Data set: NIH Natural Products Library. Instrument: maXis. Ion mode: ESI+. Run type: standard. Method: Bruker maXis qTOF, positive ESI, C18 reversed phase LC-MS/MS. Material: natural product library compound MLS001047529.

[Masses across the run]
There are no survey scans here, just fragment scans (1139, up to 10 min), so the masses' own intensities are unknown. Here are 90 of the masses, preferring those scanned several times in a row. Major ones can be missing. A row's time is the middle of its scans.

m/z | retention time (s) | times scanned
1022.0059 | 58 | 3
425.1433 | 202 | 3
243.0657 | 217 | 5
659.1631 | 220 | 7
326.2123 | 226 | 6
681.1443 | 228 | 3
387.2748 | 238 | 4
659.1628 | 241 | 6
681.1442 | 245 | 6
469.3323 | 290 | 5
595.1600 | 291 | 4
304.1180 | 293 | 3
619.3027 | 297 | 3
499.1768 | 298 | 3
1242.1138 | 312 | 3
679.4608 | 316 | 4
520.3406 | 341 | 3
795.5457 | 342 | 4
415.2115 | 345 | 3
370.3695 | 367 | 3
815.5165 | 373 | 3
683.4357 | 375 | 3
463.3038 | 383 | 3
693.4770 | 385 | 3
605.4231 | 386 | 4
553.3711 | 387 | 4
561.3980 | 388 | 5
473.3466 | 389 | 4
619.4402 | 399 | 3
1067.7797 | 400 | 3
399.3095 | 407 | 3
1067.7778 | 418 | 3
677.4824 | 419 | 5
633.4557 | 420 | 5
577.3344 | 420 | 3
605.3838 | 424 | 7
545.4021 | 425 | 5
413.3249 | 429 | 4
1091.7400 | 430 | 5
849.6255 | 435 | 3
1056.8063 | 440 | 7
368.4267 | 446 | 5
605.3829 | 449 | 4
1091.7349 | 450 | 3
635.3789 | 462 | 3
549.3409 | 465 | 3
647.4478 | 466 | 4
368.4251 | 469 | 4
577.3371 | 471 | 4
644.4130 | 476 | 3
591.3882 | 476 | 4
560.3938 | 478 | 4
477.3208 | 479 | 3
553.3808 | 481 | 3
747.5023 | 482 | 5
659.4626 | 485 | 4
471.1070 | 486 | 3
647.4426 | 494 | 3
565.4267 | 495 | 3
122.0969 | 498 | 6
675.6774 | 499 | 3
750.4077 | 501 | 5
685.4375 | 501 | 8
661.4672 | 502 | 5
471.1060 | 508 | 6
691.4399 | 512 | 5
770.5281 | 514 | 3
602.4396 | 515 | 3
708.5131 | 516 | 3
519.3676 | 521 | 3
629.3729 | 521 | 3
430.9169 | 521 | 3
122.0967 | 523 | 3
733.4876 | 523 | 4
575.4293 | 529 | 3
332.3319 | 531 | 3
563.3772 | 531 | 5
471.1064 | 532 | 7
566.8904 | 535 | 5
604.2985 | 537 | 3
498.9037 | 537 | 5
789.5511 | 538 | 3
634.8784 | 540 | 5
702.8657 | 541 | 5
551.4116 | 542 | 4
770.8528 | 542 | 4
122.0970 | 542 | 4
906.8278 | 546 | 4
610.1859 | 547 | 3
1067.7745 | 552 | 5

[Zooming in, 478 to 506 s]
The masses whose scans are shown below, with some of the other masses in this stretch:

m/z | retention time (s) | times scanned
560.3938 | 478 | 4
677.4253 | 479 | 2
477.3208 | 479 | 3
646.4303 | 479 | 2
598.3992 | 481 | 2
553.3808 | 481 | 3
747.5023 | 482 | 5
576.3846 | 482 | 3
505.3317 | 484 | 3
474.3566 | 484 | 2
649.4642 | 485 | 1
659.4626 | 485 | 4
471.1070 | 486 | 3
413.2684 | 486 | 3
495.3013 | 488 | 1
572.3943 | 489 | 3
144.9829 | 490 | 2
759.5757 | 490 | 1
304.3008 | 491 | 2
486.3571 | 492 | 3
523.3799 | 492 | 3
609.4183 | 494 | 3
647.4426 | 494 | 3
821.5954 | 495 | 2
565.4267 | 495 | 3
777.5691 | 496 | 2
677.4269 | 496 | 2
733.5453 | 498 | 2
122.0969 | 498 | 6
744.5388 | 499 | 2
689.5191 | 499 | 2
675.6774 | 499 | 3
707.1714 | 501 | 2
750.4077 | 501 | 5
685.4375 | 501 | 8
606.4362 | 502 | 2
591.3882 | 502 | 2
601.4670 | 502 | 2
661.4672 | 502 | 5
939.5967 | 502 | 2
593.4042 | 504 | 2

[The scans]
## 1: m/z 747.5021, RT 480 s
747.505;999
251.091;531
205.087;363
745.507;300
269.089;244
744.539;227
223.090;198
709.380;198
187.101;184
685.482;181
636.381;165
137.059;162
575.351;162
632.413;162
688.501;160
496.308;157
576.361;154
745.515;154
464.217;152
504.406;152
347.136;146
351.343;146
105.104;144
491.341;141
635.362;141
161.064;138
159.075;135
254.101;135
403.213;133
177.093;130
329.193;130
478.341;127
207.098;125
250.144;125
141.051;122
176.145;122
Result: Fragments with one fitting formula: 105.104 C4H13N2O+. Formula: undetermined. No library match.

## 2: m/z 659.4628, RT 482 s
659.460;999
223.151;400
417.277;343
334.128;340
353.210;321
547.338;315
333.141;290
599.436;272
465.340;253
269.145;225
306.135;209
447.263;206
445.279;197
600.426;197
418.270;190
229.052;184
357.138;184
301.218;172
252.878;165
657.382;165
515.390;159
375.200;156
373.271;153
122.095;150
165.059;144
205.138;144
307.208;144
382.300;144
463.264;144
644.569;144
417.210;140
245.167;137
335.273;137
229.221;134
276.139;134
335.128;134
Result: Tentative composition C36H64N2NaO7+. This spectrum alone may not be enough to confirm it.
Peak formulas, by exact mass: 659.460 = C36H64N2NaO7+ (precursor); 599.436 = C34H60N2NaO5+ (C2H4O2 lost); 547.338 = C28H48N2NaO7+; 465.340 = C29H46NaO3+; 463.264 = C24H40NaO7+; 382.300 = C22H40NO4+; 307.208 = C22H27O+; 269.145 = C11H22N2NaO4+; 245.167 = C15H21N2O+; 223.151 = C17H19+

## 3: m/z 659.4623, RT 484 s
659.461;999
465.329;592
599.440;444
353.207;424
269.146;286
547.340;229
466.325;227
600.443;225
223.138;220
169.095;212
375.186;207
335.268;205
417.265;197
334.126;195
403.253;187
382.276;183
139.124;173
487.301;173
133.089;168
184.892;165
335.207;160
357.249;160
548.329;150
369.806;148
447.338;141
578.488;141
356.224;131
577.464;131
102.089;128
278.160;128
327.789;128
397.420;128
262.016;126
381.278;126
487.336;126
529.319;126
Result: Mass differences fit C2H4O2 to 599.440. Fragments with one fitting formula: 139.124 C8H15N2+. Formula: undetermined. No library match.

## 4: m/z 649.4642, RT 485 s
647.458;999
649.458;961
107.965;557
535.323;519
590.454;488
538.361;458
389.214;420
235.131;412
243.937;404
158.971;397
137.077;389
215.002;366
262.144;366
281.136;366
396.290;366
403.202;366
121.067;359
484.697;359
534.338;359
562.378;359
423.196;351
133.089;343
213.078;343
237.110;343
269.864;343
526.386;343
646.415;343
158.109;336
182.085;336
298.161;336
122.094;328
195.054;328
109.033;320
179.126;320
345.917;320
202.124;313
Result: Tentative composition C42H64O3P+. The selected precursor is its M+2 isotope peak.

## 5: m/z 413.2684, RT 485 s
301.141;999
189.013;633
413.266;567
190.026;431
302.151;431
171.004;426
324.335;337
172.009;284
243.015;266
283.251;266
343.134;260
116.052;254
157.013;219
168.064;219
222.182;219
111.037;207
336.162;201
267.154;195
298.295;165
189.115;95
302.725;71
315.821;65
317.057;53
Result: Tentatively Diisooctyl phthalate, CC(C)CCCCCOC(=O)c1ccccc1C(=O)OCCCCCC(C)C or a related isomer (C24H38O4, [M+Na]+). Much of the strong signal is not assigned to this ion.

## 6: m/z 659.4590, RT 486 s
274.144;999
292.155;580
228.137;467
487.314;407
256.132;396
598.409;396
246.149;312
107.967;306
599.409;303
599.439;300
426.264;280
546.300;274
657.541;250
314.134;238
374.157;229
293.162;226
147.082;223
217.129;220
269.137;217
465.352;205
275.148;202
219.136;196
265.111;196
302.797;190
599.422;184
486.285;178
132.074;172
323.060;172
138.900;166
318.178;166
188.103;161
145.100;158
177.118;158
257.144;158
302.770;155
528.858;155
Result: Mass differences fit C2H4O2 to 599.439. Formula: undetermined. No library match.

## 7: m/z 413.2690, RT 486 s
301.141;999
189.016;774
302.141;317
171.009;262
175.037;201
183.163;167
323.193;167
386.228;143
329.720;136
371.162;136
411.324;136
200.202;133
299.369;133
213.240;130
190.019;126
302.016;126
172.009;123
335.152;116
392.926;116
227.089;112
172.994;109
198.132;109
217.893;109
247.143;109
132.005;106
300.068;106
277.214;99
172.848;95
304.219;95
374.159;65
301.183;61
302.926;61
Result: Tentatively Dioctyl Phthalate, CCCCCCCCOC(=O)c1ccccc1C(=O)OCCCCCCCC or a related isomer (C24H38O4, [M+Na]+).

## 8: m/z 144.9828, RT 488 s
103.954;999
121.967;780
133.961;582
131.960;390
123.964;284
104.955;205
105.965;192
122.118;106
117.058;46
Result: Reads as inorganic or metal-containing ion.

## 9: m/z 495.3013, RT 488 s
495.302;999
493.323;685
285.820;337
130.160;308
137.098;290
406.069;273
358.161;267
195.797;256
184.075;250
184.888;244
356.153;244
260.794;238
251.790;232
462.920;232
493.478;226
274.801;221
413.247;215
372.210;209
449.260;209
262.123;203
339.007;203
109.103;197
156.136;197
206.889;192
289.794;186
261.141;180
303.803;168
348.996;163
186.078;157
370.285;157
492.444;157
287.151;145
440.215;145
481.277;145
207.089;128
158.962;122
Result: Mass differences fit C2H6O to 449.260. Fragments with one fitting formula: 137.098 C9H13O+, 130.160 C8H20N+, 109.103 C8H13+. Formula: undetermined. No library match.

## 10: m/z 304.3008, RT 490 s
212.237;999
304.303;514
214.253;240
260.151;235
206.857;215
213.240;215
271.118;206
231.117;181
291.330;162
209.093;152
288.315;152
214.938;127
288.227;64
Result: Tentatively Benzododecinium, CCCCCCCCCCCC[N+](C)(C)Cc1ccccc1 or a related isomer (C21H38N, [M]+).

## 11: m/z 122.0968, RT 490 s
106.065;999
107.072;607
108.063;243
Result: [M+H]+ of C8H11N; best candidate, uncertain: N,N-Dimethylaniline, CN(C)c1ccccc1.
Candidates for C8H11N [M+H]+, with the chance of each: N,N-Dimethylaniline, CN(C)c1ccccc1: 51%; 2,4,6-Trimethylpyridine, Cc1cc(C)nc(C)c1: 3%; not listed: 46%
Peak formulas, by exact mass: 106.065 = C7H8N+ (CH4 lost)

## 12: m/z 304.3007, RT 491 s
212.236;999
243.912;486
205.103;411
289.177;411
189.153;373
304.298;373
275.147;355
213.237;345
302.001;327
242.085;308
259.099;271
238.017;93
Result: Tentatively Benzododecinium, CCCCCCCCCCCC[N+](C)(C)Cc1ccccc1 or a related isomer (C21H38N, [M]+). Much of the strong signal is not assigned to this ion.

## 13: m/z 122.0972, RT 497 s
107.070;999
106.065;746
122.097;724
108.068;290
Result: Composition C8H12N+; not identified further. A better scan would help confirm this.

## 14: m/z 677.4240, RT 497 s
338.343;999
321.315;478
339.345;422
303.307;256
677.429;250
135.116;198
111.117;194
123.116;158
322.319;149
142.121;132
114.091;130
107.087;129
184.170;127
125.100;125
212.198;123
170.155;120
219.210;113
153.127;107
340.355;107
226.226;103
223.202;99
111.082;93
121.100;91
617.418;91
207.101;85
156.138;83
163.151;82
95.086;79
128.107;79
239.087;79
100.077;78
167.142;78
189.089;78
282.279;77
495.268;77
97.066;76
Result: Fragments with one fitting formula: 111.117 C8H15+, 107.087 C8H11+. Formula: undetermined. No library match.

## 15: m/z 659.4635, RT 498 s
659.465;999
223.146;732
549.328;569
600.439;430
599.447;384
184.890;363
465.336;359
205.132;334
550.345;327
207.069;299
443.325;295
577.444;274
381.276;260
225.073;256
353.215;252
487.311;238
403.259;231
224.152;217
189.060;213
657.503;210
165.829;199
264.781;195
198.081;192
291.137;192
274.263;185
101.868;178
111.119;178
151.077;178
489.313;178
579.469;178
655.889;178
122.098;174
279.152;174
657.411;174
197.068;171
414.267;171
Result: Mass differences fit C2H4O2 to 599.447. Fragments with one fitting formula: 122.098 C8H12N+, 111.119 C8H15+. Formula: undetermined. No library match.

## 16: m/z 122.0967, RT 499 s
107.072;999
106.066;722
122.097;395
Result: [M+H]+ of C8H11N; best candidate, uncertain: N,N-Dimethylaniline, CN(C)c1ccccc1. Likely class: Pyridines and derivatives.
Candidates for C8H11N [M+H]+, with the chance of each: N,N-Dimethylaniline, CN(C)c1ccccc1: 58%; 2,4,6-Trimethylpyridine, Cc1cc(C)nc(C)c1: 5%; not listed: 37%
Peak formulas, by exact mass: 122.097 = C8H12N+ (precursor); 106.066 = C7H8N+ (CH4 lost)

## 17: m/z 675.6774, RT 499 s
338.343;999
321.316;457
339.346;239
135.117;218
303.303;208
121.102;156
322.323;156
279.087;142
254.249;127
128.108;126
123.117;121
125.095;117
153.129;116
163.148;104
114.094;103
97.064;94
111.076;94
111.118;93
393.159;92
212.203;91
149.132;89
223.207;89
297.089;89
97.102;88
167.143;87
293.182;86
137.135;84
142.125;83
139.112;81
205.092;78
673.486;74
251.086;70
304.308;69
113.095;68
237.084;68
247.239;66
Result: Composition C44H87N2O2+; not identified further. A better scan would help confirm this.
Peak formulas, by exact mass: 338.343 = C22H44NO+; 321.316 = C22H41O+; 254.249 = C16H32NO+; 247.239 = C13H31N2O2+; 223.207 = C15H27O+; 212.203 = C13H26NO+; 167.143 = C11H19O+; 163.148 = C12H19+; 153.129 = C10H17O+; 149.132 = C11H17+; 142.125 = C8H16NO+; 139.112 = C9H15O+; 135.117 = C10H15+; 128.108 = C7H14NO+; 125.095 = C8H13O+; 123.117 = C9H15+; 121.102 = C9H13+; 113.095 = C7H13O+; 111.118 = C8H15+; 97.102 = C7H13+; 97.064 = C6H9O+

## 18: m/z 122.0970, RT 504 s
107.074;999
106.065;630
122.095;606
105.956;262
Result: [M+H]+ of C8H11N; best candidate, uncertain: N,N-Dimethylaniline, CN(C)c1ccccc1. Likely class: Pyridines and derivatives.
Candidates for C8H11N [M+H]+, with the chance of each: N,N-Dimethylaniline, CN(C)c1ccccc1: 57%; 2,4,6-Trimethylpyridine, Cc1cc(C)nc(C)c1: 5%; not listed: 38%
Peak formulas, by exact mass: 122.095 = C8H12N+ (precursor); 106.065 = C7H8N+ (CH4 lost)

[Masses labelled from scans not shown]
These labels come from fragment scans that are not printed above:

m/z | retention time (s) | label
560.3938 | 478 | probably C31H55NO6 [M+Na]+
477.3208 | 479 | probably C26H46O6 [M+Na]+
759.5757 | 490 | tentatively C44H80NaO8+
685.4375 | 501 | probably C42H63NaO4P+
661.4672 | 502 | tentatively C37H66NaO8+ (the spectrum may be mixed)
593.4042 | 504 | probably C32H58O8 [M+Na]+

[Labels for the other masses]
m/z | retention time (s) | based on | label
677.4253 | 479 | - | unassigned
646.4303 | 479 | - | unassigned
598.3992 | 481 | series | likely a PEG-type polymer or detergent, in a series 44.026 Da apart in neutral mass
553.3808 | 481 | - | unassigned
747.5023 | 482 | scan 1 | unassigned
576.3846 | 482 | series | likely a PEG-type polymer or detergent, in a series 44.026 Da apart in neutral mass
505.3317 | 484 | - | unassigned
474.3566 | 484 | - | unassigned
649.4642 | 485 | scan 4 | perhaps an isotope peak of C42H64O3P+
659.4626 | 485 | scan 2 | tentatively C36H64N2NaO7+
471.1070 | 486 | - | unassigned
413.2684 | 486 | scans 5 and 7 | tentatively Diisooctyl phthalate or an isomer, C24H38O4 [M+Na]+ (the spectrum may be mixed), usually a lab contaminant
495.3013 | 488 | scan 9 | unassigned
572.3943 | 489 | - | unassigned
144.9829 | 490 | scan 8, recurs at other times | probably an inorganic or metal-containing ion (perhaps background, or a peak's tail)
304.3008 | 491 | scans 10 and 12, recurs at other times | tentatively Benzododecinium or an isomer, C21H38N [M]+, usually a lab contaminant (perhaps background, or a peak's tail)
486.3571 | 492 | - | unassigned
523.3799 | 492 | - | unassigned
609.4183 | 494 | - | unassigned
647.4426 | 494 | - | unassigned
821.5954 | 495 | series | likely a PEG-type polymer or detergent, in a series 44.026 Da apart in neutral mass
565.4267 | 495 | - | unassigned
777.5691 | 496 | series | likely a PEG-type polymer or detergent, in a series 44.026 Da apart in neutral mass
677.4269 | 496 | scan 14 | unassigned
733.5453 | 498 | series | likely a PEG-type polymer or detergent, in a series 44.026 Da apart in neutral mass
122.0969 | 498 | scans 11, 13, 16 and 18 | tentatively N,N-Dimethylaniline, C8H11N [M+H]+, usually a lab contaminant
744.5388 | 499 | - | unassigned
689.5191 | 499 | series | likely a PEG-type polymer or detergent, in a series 44.026 Da apart in neutral mass
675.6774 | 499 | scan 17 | probably C44H87N2O2+
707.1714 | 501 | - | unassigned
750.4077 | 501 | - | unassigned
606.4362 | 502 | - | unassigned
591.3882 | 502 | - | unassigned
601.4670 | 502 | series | likely a PEG-type polymer or detergent, in a series 44.026 Da apart in neutral mass
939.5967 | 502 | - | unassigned